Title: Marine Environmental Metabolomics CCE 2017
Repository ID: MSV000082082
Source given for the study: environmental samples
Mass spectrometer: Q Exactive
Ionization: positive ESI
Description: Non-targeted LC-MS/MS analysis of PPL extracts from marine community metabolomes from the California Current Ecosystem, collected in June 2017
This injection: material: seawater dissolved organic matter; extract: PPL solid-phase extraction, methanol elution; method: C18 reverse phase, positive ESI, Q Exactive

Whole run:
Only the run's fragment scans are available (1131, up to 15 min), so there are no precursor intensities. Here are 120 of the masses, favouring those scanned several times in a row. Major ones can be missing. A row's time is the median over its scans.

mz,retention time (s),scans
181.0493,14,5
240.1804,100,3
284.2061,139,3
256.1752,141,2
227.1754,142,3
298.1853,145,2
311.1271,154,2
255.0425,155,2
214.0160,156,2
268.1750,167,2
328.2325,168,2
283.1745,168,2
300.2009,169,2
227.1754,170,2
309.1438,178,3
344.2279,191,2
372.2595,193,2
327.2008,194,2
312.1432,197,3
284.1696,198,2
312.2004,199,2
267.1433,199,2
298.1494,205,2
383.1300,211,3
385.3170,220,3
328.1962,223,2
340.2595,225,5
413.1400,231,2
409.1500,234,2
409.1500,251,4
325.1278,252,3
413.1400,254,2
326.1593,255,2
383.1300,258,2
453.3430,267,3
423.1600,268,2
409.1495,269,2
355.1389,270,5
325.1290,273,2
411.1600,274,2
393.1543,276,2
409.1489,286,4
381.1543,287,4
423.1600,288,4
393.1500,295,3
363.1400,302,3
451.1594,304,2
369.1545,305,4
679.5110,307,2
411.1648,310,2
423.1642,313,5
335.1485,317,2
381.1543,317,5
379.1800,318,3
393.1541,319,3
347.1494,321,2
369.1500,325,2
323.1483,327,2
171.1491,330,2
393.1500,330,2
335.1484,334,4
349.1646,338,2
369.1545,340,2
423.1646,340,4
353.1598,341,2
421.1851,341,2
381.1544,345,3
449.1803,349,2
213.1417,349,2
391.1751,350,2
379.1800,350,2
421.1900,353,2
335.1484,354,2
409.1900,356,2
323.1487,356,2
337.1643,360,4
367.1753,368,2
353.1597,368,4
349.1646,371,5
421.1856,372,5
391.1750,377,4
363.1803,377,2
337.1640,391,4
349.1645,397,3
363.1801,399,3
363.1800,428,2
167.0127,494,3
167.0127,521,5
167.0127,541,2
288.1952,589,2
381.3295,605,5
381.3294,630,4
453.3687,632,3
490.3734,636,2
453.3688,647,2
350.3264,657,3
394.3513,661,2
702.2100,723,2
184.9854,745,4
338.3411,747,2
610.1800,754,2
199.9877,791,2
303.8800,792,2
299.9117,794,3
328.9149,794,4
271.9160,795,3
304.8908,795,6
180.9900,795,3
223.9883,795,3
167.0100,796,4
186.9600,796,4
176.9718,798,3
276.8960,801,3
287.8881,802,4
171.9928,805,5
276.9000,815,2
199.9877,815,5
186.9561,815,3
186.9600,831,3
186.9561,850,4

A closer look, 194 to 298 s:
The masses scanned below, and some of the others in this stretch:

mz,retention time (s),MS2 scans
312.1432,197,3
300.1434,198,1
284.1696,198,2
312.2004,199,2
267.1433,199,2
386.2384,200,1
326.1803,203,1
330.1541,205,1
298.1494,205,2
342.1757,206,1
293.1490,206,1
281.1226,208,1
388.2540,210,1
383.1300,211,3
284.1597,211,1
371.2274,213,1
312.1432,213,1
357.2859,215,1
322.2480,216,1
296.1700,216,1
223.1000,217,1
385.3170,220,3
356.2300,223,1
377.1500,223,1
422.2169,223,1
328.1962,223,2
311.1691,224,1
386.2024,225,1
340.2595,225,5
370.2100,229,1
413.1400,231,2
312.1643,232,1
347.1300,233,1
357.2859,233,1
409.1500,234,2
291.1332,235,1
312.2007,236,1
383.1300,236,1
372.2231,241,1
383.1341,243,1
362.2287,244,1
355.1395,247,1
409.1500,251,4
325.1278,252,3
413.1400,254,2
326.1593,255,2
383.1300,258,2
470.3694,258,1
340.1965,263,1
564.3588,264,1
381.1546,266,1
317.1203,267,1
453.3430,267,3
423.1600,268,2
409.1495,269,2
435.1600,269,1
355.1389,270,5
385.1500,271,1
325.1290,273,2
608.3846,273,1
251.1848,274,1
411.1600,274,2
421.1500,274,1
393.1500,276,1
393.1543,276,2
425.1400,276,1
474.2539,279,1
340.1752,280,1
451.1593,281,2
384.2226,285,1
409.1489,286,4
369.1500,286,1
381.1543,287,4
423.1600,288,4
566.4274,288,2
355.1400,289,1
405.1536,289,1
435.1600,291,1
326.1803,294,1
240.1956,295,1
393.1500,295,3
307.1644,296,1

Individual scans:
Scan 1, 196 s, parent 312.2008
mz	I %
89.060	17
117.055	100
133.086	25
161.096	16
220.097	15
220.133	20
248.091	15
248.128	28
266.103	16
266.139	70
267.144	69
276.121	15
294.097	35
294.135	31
C13H30NO7+; most likely C13H26O7 as [M+NH4]+. No structure assigned.

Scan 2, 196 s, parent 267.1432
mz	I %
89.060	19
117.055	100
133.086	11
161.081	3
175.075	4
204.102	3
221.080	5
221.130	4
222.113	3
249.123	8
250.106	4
C11H23O7+; most likely C11H22O7 as [M+H]+. No structure assigned. Confidence 0.99. Likely class: Carboxylic acids and derivatives.
Fragment ions:
- m/z 89.060 C4H9O2+ (C7H14O5 lost)
- m/z 117.055 C5H9O3+ (C6H14O4 lost)
- m/z 133.086 C6H13O3+ (C5H10O4 lost)
Possible structures for C11H22O7 [M+H]+ (probability):
- COC(=O)COCCOCCOCCOCCO (22%)
- none of these (78%)

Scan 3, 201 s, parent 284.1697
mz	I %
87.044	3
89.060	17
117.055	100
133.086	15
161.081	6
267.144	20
Comes out with scan 2, and together they fit one molecule, C11H22O7, as [M+H]+ there and [M+NH4]+ here. Tentatively COC(=O)COCCOCCOCCOCCO (C11H22O7, [M+NH4]+). Confidence 0.69. Likely class: Carboxylic acids and derivatives.
Fragment ions:
- m/z 89.060 C4H9O2+ (C7H17NO5 lost)
- m/z 117.055 C5H9O3+
- m/z 133.086 C6H13O3+ (C5H13NO4 lost)
- m/z 267.144 C11H23O7+ (NH3 lost)
Possible structures for C11H22O7 [M+NH4]+ (probability):
- COC(=O)COCCOCCOCCOCCO (69%)
- none of these (31%)

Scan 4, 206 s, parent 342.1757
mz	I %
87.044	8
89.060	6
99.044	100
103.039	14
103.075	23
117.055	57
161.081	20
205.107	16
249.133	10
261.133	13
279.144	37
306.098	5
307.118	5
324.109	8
C13H28NO9+; most likely C13H24O9 as [M+NH4]+. No structure assigned. Confidence 0.81.
Fragment ions:
- m/z 87.044 C4H7O2+
- m/z 89.060 C4H9O2+
- m/z 99.044 C5H7O2+
- m/z 103.039 C4H7O3+
- m/z 103.075 C5H11O2+
- m/z 117.055 C5H9O3+
- m/z 161.081 C7H13O4+ (C6H15NO5 lost)
- m/z 205.107 C9H17O5+ (C4H11NO4 lost)
- m/z 249.133 C11H21O6+ (C2H7NO3 lost)
- m/z 261.133 C12H21O6+
- m/z 279.144 C12H23O7+ (CH5NO2 lost)

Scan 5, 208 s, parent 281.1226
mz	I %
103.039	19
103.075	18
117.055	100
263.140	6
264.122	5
Tentatively COC(=O)COCCOCCOCCOCC(=O)O (C11H20O8, [M+H]+). Confidence 0.50. Likely class: Carboxylic acids and derivatives.
Fragment ions:
- m/z 103.039 C4H7O3+ (C7H14O5 lost)
- m/z 103.075 C5H11O2+ (C6H10O6 lost)
- m/z 117.055 C5H9O3+ (C6H12O5 lost)
Possible structures for C11H20O8 [M+H]+ (probability):
- COC(=O)COCCOCCOCCOCC(=O)O (50%)
- none of these (50%)

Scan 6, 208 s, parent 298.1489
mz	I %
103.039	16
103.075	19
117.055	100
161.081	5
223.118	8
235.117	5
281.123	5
Elutes with scan 5, and the two masses fit one molecule, C11H20O8, as [M+H]+ there and [M+NH4]+ here. So this ion is probably C11H24NO8+.
Fragment ions:
- m/z 103.039 C4H7O3+ (C7H17NO5 lost)
- m/z 103.075 C5H11O2+ (C6H13NO6 lost)
- m/z 117.055 C5H9O3+ (C6H15NO5 lost)
- m/z 161.081 C7H13O4+ (C4H11NO4 lost)
- m/z 223.118 C9H19O6+ (C2H5NO2 lost)
- m/z 235.117 C10H19O6+ (CH5NO2 lost)
- m/z 281.123 C11H21O8+ (NH3 lost)

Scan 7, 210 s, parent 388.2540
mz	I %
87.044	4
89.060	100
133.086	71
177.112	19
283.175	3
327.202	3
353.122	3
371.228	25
Octaethylene glycol, OCCOCCOCCOCCOCCOCCOCCOCCO; C16H34O9, [M+NH4]+. No standard was run. Confidence 0.90.
Fragment ions:
- m/z 89.060 C4H9O2+ from *CCOCCO
- m/z 133.086 C6H13O3+ from *CCOCCOCCO
- m/z 177.112 C8H17O4+ from *CCOCCOCCOCCO
- m/z 371.228 C16H35O9+ (NH3 lost)
Possible structures for C16H34O9 [M+NH4]+ (probability):
- Octaethylene glycol, OCCOCCOCCOCCOCCOCCOCCOCCO (90%)
- none of these (10%)

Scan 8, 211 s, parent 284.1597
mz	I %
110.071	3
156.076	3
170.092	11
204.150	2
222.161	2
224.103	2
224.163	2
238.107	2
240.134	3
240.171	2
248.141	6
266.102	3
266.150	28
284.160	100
Tentative composition C13H22N3O4+. Confidence 0.85.
Fragment ions:
- m/z 110.071 C5H8N3+ (C8H14O4 lost)
- m/z 156.076 C6H10N3O2+ (C7H12O2 lost)
- m/z 170.092 C7H12N3O2+ (C6H10O2 lost)
- m/z 204.150 C12H18N3+ (CH4O4 lost)
- m/z 222.161 C12H20N3O+ (CH2O3 lost)
- m/z 224.103 C10H14N3O3+ (C3H8O lost)
- m/z 238.107 C12H16NO4+ (CH6N2 lost)
- m/z 240.134 C11H18N3O3+ (C2H4O lost)
- m/z 240.171 C12H22N3O2+ (CO2 lost)
- m/z 266.150 C13H20N3O3+ (H2O lost)
- m/z 284.160 precursor

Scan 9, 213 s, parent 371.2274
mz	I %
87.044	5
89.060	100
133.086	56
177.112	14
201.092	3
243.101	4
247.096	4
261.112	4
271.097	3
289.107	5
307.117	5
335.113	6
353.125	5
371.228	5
Comes out with scan 7, and together they fit one molecule, C16H34O9, as [M+NH4]+ there and [M+H]+ here. Tentatively Octaethylene glycol, OCCOCCOCCOCCOCCOCCOCCOCCO (C16H34O9, [M+H]+). Confidence 0.64.
Fragment ions:
- m/z 87.044 C4H7O2+
- m/z 89.060 C4H9O2+
- m/z 133.086 C6H13O3+
- m/z 177.112 C8H17O4+ (C8H18O5 lost)
- m/z 371.228 precursor
Possible structures for C16H34O9 [M+H]+ (probability):
- Octaethylene glycol, OCCOCCOCCOCCOCCOCCOCCOCCO (64%)
- none of these (36%)

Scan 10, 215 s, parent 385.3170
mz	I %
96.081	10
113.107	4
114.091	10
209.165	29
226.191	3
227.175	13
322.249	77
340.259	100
Losses from the precursor: C2H7N to 340.259. Ranked ion formulas (unconfirmed): C20H41N4O3+ 0.74. If right, neutral C20H40N4O3, [M+H]+. Under C20H41N4O3+: peaks explained: 340.259 C18H34N3O3+, 322.249 C18H32N3O2+, 227.175 C12H23N2O2+, 209.165 C12H21N2O+, 114.091 C6H12NO+, 113.107 C6H13N2+, 96.081 C6H10N+.

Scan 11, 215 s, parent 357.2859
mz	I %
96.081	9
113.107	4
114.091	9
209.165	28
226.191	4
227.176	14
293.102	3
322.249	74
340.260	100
Composition C18H37N4O3+; not identified further. Confidence 0.93.
Fragment ions:
- m/z 96.081 C6H10N+
- m/z 114.091 C6H12NO+
- m/z 209.165 C12H21N2O+ (C6H16N2O2 lost)
- m/z 227.176 C12H23N2O2+ (C6H14N2O lost)
- m/z 322.249 C18H32N3O2+ (H2O + NH3 lost)
- m/z 340.260 C18H34N3O3+ (NH3 lost)
Possible structures (probability):
- O=C1CCCCCNC(=O)CCCCCNC(=O)CCCCCN1 as [M+NH4]+ (22%)
- NCCCCCC(=O)NCCCCCC(=O)NCCCCCC(N)=O as [M+H]+ (in silico) (5%)
- none of these (73%)

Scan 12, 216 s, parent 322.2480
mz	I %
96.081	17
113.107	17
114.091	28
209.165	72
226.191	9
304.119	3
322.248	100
Tentative composition C18H32N3O2+. Confidence 0.83.
Fragment ions:
- m/z 96.081 C6H10N+
- m/z 113.107 C6H13N2+
- m/z 114.091 C6H12NO+
- m/z 209.165 C12H21N2O+ (C6H11NO lost)
- m/z 226.191 C12H24N3O+ (C6H8O lost)
- m/z 322.248 precursor

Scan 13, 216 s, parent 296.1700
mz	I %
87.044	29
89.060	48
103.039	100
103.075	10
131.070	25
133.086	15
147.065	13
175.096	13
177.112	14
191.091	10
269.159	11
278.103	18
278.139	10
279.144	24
Tentatively 1,4,7,10,13,16-hexaoxacyclooctadecan-2-one, O=C1COCCOCCOCCOCCOCCO1 (C12H22O7, [M+NH4]+). Confidence 0.65.
Fragment ions:
- m/z 87.044 C4H7O2+
- m/z 89.060 C4H9O2+
- m/z 103.039 C4H7O3+ (C8H19NO4 lost)
- m/z 103.075 C5H11O2+ (C7H15NO5 lost)
- m/z 131.070 C6H11O3+ (C6H15NO4 lost)
- m/z 133.086 C6H13O3+ (C6H13NO4 lost)
- m/z 147.065 C6H11O4+ (C6H15NO3 lost)
- m/z 175.096 C8H15O4+ (C4H11NO3 lost)
- m/z 177.112 C8H17O4+ (C4H9NO3 lost)
- m/z 191.091 C8H15O5+ (C4H11NO2 lost)
- m/z 269.159 C11H25O7+ (HCN lost)
- m/z 279.144 C12H23O7+ (NH3 lost)
Possible structures for C12H22O7 [M+NH4]+ (probability):
- 1,4,7,10,13,16-hexaoxacyclooctadecan-2-one, O=C1COCCOCCOCCOCCOCCO1 (65%)
- none of these (35%)

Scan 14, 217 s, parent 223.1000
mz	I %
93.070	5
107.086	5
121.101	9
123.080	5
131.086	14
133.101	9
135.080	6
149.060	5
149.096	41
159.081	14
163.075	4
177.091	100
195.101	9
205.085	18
Low-mass fragments fit 133.101 C10H13+, 131.086 C10H11+, 121.101 C9H13+, 107.086 C8H11+.

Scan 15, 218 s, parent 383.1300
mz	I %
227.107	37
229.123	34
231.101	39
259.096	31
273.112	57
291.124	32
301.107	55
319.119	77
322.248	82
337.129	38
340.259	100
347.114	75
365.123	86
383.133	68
Likely calcium adduct ion: CaC16H27N2O4S+. Confidence 0.67.

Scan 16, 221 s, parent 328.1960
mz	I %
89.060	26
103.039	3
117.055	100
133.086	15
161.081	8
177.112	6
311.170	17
[M+NH4]+ of C13H26O8, probably COC(=O)COCCOCCOCCOCCOCCO. Confidence 0.73. Likely class: Carboxylic acids and derivatives.
Fragment ions:
- m/z 89.060 C4H9O2+ from *CCOCCO
- m/z 117.055 C5H9O3+
- m/z 133.086 C6H13O3+ from *CCOCCOCCO
- m/z 161.081 C7H13O4+
- m/z 177.112 C8H17O4+ from *CCOCCOCCOCCO
- m/z 311.170 C13H27O8+ (NH3 lost)
Possible structures for C13H26O8 [M+NH4]+ (probability):
- COC(=O)COCCOCCOCCOCCOCCO (73%)
- none of these (27%)

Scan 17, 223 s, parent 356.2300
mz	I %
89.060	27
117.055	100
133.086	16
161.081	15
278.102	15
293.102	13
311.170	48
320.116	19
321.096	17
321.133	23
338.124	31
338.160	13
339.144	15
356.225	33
C15H34NO8+; most likely C15H30O8 as [M+NH4]+. No structure assigned. Confidence 0.93.
Fragment ions:
- m/z 89.060 C4H9O2+
- m/z 117.055 C5H9O3+
- m/z 133.086 C6H13O3+
- m/z 161.081 C7H13O4+
- m/z 311.170 C13H27O8+ (C2H7N lost)
- m/z 356.225 precursor

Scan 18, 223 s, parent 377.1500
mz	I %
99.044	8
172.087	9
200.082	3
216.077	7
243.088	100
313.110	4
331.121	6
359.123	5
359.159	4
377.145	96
Low-mass fragments fit 172.087 C10H10N3+, 99.044 C5H7O2+.

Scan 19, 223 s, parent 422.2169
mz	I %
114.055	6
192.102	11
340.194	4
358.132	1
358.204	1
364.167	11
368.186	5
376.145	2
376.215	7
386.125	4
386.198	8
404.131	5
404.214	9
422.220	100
Losses from the precursor: 3 H2O to 368.186. Low-mass fragments fit 114.055 C5H8NO2+.

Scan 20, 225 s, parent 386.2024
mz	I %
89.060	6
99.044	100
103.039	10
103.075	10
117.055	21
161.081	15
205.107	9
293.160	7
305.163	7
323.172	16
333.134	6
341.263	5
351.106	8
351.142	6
C15H32NO10+; most likely C15H28O10 as [M+NH4]+. No structure assigned. Confidence 0.93. Likely class: Carboxylic acids and derivatives.
Fragment ions:
- m/z 89.060 C4H9O2+
- m/z 99.044 C5H7O2+
- m/z 103.039 C4H7O3+
- m/z 103.075 C5H11O2+
- m/z 117.055 C5H9O3+
- m/z 161.081 C7H13O4+
- m/z 205.107 C9H17O5+ (C6H15NO5 lost)
- m/z 293.160 C13H25O7+ (C2H7NO3 lost)

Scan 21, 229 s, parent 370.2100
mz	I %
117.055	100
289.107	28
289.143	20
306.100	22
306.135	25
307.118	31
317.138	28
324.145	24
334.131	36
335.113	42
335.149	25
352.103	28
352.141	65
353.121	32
Low-mass fragments fit 117.055 C5H9O3+.

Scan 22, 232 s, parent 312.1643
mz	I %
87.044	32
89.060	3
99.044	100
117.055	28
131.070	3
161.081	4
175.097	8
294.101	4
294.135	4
C12H26NO8+; most likely C12H22O8 as [M+NH4]+. No structure assigned. Confidence 0.97.
Fragment ions:
- m/z 87.044 C4H7O2+
- m/z 99.044 C5H7O2+
- m/z 117.055 C5H9O3+ (C7H17NO5 lost)
- m/z 175.097 C8H15O4+ (C4H11NO4 lost)
Possible structures for C12H22O8 [M+NH4]+ (probability):
- O=C(O)CCOCCOCCOCCOCCC(=O)O (27%)
- none of these (73%)

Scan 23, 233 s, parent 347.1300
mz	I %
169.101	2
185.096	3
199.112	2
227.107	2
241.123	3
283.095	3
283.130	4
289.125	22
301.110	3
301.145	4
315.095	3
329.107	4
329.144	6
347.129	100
Low-mass fragments fit 169.101 C13H13+. Ranked ion formulas (unconfirmed): C19H23O4S+ 0.08.

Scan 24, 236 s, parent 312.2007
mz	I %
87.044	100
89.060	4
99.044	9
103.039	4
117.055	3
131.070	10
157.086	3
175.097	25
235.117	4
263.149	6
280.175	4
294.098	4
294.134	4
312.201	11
C13H30NO7+; most likely C13H26O7 as [M+NH4]+. No structure assigned. Confidence 0.96. Likely class: Organooxygen compounds.
Fragment ions:
- m/z 87.044 C4H7O2+
- m/z 89.060 C4H9O2+
- m/z 99.044 C5H7O2+
- m/z 131.070 C6H11O3+
- m/z 263.149 C12H23O6+
- m/z 280.175 C12H26NO6+ (CH4O lost)
- m/z 312.201 precursor
Possible structures for C13H26O7 [M+NH4]+ (probability):
- COCCOCCOCCOCCOCCOC(C)=O (18%)
- 2-methoxy-1,4,7,10,13,16-hexaoxacyclooctadecane, COC1COCCOCCOCCOCCOCCO1 (7%)
- COCCOCCOCCOCCOCCOCC=O (3%)
- none of these (72%)

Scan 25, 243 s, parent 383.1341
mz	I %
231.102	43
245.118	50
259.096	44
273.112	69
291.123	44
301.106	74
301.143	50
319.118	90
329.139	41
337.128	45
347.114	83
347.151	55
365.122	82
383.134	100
C18H23O9+; most likely C18H22O9 as [M+H]+. No structure assigned. Confidence 0.93.
Fragment ions:
- m/z 231.102 C14H15O3+ (C4H8O6 lost)
- m/z 245.118 C15H17O3+ (C3H6O6 lost)
- m/z 259.096 C15H15O4+ (C3H8O5 lost)
- m/z 273.112 C16H17O4+ (C2H6O5 lost)
- m/z 291.123 C16H19O5+ (C2H4O4 lost)
- m/z 301.106 C17H17O5+
- m/z 319.118 C17H19O6+ (CH2O2 + H2O lost)
- m/z 337.128 C17H21O7+ (CH2O2 lost)
- m/z 347.114 C18H19O7+ (2 H2O lost)
- m/z 365.122 C18H21O8+ (H2O lost)
- m/z 383.134 precursor

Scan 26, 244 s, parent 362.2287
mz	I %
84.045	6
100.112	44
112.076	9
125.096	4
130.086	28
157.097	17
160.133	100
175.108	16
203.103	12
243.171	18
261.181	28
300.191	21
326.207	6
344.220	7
C16H32N3O6+; most likely C16H31N3O6 as [M+H]+. No structure assigned. Confidence 0.99.
Fragment ions:
- m/z 84.045 C4H6NO+
- m/z 100.112 C6H14N+
- m/z 112.076 C6H10NO+
- m/z 125.096 C8H13O+
- m/z 130.086 C6H12NO2+
- m/z 157.097 C7H13N2O2+
- m/z 160.133 C8H18NO2+
- m/z 175.108 C7H15N2O3+ (C9H17NO3 lost)
- m/z 203.103 C8H15N2O4+ (C8H17NO2 lost)
- m/z 243.171 C12H23N2O3+ (C4H9NO3 lost)
- m/z 261.181 C12H25N2O4+ (C4H7NO2 lost)
- m/z 300.191 C14H26N3O4+ (C2H6O2 lost)
- m/z 326.207 C16H28N3O4+ (2 H2O lost)
- m/z 344.220 C16H30N3O5+ (H2O lost)

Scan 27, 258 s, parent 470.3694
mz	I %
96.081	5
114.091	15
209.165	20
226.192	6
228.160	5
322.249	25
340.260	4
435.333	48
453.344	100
Tentatively O=C1CCCCCNC(=O)CCCCCNC(=O)CCCCCNC(=O)CCCCCN1 (C24H44N4O4, [M+NH4]+). Confidence 0.63. Likely class: Lactams.
Fragment ions:
- m/z 96.081 C6H10N+
- m/z 114.091 C6H12NO+
- m/z 209.165 C12H21N2O+
- m/z 226.192 C12H24N3O+
- m/z 228.160 C12H22NO3+
- m/z 322.249 C18H32N3O2+ (C6H16N2O2 lost)
- m/z 435.333 C24H43N4O3+ (H2O + NH3 lost)
- m/z 453.344 C24H45N4O4+ (NH3 lost)
Possible structures for C24H44N4O4 [M+NH4]+ (probability):
- O=C1CCCCCNC(=O)CCCCCNC(=O)CCCCCNC(=O)CCCCCN1 (63%)
- none of these (37%)

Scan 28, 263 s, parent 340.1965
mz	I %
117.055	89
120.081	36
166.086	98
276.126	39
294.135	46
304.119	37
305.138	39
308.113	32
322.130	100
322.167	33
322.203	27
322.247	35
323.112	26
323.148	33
Low-mass fragments fit 120.081 C8H10N+, 117.055 C5H9O3+.

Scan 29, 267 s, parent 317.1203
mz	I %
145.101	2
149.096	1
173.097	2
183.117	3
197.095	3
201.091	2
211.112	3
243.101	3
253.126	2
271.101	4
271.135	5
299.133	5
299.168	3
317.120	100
Low-mass fragments fit 145.101 C11H13+.

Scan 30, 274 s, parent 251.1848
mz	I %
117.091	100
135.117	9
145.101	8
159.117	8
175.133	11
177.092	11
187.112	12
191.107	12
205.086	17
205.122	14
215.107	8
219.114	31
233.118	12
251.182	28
C12H27O5+; most likely C12H26O5 as [M+H]+. No structure assigned. Confidence 0.95. Likely class: Organooxygen compounds.
Fragment ions:
- m/z 117.091 C6H13O2+ (C6H14O3 lost)
- m/z 135.117 C10H15+
- m/z 175.133 C9H19O3+ (C3H8O2 lost)

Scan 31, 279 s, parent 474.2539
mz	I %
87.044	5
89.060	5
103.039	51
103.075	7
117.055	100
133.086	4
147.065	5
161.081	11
[M+NH4]+ of C19H36O12, probably COC(=O)COCCOCCOCCOCCOCCOCCOCCOCC(=O)O. Confidence 0.72. Likely class: Carboxylic acids and derivatives.
Fragment ions:
- m/z 87.044 C4H7O2+
- m/z 89.060 C4H9O2+
- m/z 103.039 C4H7O3+
- m/z 103.075 C5H11O2+
- m/z 117.055 C5H9O3+ from *CCOCC(=O)OC
- m/z 133.086 C6H13O3+
- m/z 147.065 C6H11O4+
- m/z 161.081 C7H13O4+ from *CCOCCOCC(=O)OC
Possible structures for C19H36O12 [M+NH4]+ (probability):
- COC(=O)COCCOCCOCCOCCOCCOCCOCCOCC(=O)O (72%)
- none of these (28%)

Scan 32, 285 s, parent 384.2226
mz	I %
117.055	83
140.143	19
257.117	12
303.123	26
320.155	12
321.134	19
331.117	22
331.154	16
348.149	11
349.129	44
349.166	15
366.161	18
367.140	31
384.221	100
Tentative composition C16H34NO9+. Some main peaks are unassigned, so the spectrum may be mixed.

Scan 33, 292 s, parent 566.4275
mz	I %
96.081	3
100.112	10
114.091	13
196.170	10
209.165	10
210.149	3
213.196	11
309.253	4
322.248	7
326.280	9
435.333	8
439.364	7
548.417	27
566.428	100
C30H56N5O5+; most likely C30H55N5O5 as [M+H]+. No structure assigned. Confidence 0.95. Likely class: Lactams.
Fragment ions:
- m/z 96.081 C6H10N+
- m/z 100.112 C6H14N+
- m/z 114.091 C6H12NO+
- m/z 196.170 C12H22NO+
- m/z 209.165 C12H21N2O+
- m/z 210.149 C12H20NO2+
- m/z 213.196 C12H25N2O+
- m/z 309.253 C18H33N2O2+
- m/z 322.248 C18H32N3O2+
- m/z 326.280 C18H36N3O2+
- m/z 435.333 C24H43N4O3+ (C6H13NO2 lost)
- m/z 439.364 C24H47N4O3+ (C6H9NO2 lost)
- m/z 548.417 C30H54N5O4+ (H2O lost)
- m/z 566.428 precursor

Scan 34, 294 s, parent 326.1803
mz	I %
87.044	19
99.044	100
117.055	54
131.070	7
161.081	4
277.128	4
C13H28NO8+; most likely C13H24O8 as [M+NH4]+. No structure assigned. Confidence 0.98. Likely class: Carboxylic acids and derivatives.
Fragment ions:
- m/z 87.044 C4H7O2+
- m/z 99.044 C5H7O2+
- m/z 117.055 C5H9O3+
- m/z 131.070 C6H11O3+ (C7H17NO5 lost)
Possible structures for C13H24O8 [M+NH4]+ (probability):
- COC(=O)CCOCCOCCOCCOCCC(=O)O (26%)
- COC(=O)CCOCCOCCOCCOCC(=O)OC (16%)
- none of these (58%)

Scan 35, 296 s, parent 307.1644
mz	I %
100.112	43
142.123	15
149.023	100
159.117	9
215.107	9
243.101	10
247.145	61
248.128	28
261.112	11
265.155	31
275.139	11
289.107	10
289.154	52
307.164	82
C16H23N2O4+; most likely C16H22N2O4 as [M+H]+. No structure assigned. Confidence 0.98.
Fragment ions:
- m/z 100.112 C6H14N+
- m/z 142.123 C8H16NO+ (C8H7NO3 lost)
- m/z 149.023 C8H5O3+ (C8H18N2O lost)
- m/z 159.117 C12H15+ (C4H8N2O4 lost)
- m/z 215.107 C14H15O2+ (C2H8N2O2 lost)
- m/z 243.101 C15H15O3+
- m/z 247.145 C14H19N2O2+ (C2H4O2 lost)
- m/z 248.128 C14H18NO3+ (C2H5NO lost)
- m/z 261.112 C15H17O4+ (CH6N2 lost)
- m/z 265.155 C14H21N2O3+ (C2H2O lost)
- m/z 275.139 C15H19N2O3+ (CH4O lost)
- m/z 289.154 C16H21N2O3+ (H2O lost)
- m/z 307.164 precursor

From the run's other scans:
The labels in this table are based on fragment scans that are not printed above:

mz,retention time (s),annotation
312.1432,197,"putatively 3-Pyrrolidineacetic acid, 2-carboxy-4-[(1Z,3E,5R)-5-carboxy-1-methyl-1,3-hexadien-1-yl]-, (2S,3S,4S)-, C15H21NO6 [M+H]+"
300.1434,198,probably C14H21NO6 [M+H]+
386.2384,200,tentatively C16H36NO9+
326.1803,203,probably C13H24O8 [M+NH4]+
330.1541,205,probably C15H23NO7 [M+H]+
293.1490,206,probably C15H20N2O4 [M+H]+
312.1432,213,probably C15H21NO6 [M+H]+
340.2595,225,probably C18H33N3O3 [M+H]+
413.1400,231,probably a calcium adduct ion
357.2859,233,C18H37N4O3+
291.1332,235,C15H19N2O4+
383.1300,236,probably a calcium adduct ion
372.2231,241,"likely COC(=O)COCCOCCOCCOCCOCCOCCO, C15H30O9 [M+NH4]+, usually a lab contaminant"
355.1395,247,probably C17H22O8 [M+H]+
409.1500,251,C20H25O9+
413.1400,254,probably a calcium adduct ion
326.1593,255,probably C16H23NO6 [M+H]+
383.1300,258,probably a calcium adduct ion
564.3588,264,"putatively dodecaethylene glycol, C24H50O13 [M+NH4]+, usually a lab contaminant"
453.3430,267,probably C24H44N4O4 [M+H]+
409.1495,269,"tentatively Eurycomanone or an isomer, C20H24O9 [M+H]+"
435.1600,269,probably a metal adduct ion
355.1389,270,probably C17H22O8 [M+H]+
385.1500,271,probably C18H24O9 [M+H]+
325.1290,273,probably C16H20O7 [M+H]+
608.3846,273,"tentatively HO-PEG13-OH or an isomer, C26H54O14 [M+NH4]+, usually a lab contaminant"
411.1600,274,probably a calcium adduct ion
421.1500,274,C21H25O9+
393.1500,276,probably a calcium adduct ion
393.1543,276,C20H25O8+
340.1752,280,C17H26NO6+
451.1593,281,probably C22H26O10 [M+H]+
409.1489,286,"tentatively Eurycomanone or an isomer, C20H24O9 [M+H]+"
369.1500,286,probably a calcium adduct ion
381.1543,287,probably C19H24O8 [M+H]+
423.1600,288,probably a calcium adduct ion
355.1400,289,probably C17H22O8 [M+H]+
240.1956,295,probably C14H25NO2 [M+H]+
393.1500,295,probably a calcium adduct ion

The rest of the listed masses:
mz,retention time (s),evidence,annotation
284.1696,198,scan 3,"tentatively COC(=O)COCCOCCOCCOCCO, C11H22O7 [M+NH4]+, usually a lab contaminant"
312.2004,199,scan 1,probably C13H26O7 [M+NH4]+
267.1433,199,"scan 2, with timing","probably [M+H]+ of the molecule that gives 284.1696 (tentatively COC(=O)COCCOCCOCCOCCO), usually a lab contaminant"
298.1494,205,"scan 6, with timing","probably [M+NH4]+ of the molecule that gives 281.1226 (tentatively COC(=O)COCCOCCOCCOCC(=O)O), usually a lab contaminant"
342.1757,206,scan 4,probably C13H24O9 [M+NH4]+
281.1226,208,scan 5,"tentatively COC(=O)COCCOCCOCCOCC(=O)O, C11H20O8 [M+H]+, usually a lab contaminant"
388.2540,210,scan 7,"Octaethylene glycol, C16H34O9 [M+NH4]+, usually a lab contaminant"
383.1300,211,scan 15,probably a calcium adduct ion
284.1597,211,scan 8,tentatively C13H22N3O4+
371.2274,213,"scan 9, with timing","probably [M+H]+ of the molecule that gives 388.2540 (Octaethylene glycol), usually a lab contaminant"
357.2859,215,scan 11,C18H37N4O3+
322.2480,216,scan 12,tentatively C18H32N3O2+
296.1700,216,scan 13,"tentatively 1,4,7,10,13,16-hexaoxacyclooctadecan-2-one, C12H22O7 [M+NH4]+, usually a lab contaminant"
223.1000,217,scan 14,unknown
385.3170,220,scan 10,unknown
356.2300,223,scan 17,probably C15H30O8 [M+NH4]+
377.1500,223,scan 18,unknown
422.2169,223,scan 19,unknown
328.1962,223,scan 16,"likely COC(=O)COCCOCCOCCOCCOCCO, C13H26O8 [M+NH4]+, usually a lab contaminant"
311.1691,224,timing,"probably [M+H]+ of the molecule that gives 328.1962 (likely COC(=O)COCCOCCOCCOCCOCCO), usually a lab contaminant"
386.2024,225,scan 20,probably C15H28O10 [M+NH4]+
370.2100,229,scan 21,unknown
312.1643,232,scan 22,probably C12H22O8 [M+NH4]+
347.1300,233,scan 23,unknown
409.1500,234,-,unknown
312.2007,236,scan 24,probably C13H26O7 [M+NH4]+
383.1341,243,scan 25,probably C18H22O9 [M+H]+
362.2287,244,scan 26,probably C16H31N3O6 [M+H]+
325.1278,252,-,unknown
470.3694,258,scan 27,"tentatively O=C1CCCCCNC(=O)CCCCCNC(=O)CCCCCNC(=O)CCCCCN1, C24H44N4O4 [M+NH4]+, usually a lab contaminant"
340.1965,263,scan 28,unknown
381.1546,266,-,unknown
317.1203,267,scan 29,unknown
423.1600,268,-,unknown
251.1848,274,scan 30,probably C12H26O5 [M+H]+
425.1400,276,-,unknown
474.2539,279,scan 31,"likely COC(=O)COCCOCCOCCOCCOCCOCCOCCOCC(=O)O, C19H36O12 [M+NH4]+, usually a lab contaminant"
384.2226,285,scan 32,tentatively C16H34NO9+ (the spectrum may be mixed)
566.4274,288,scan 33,probably C30H55N5O5 [M+H]+
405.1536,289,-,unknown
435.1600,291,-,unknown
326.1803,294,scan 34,probably C13H24O8 [M+NH4]+
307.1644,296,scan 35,probably C16H22N2O4 [M+H]+

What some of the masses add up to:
- At 198 s, 2 masses probably come from one molecule, tentatively COC(=O)COCCOCCOCCOCCO (C11H22O7), usually a lab contaminant: 284.1696 [M+NH4]+ and 267.1433 [M+H]+.
- At 208 s, 2 masses probably come from one molecule, tentatively COC(=O)COCCOCCOCCOCC(=O)O (C11H20O8), usually a lab contaminant: 281.1226 [M+H]+ and 298.1494 [M+NH4]+.
- At 210 s, 2 masses probably come from one molecule, Octaethylene glycol (C16H34O9), usually a lab contaminant: 388.2540 [M+NH4]+ and 371.2274 [M+H]+.
- At 223 s, 2 masses probably come from one molecule, likely COC(=O)COCCOCCOCCOCCOCCO (C13H26O8), usually a lab contaminant: 328.1962 [M+NH4]+ and 311.1691 [M+H]+.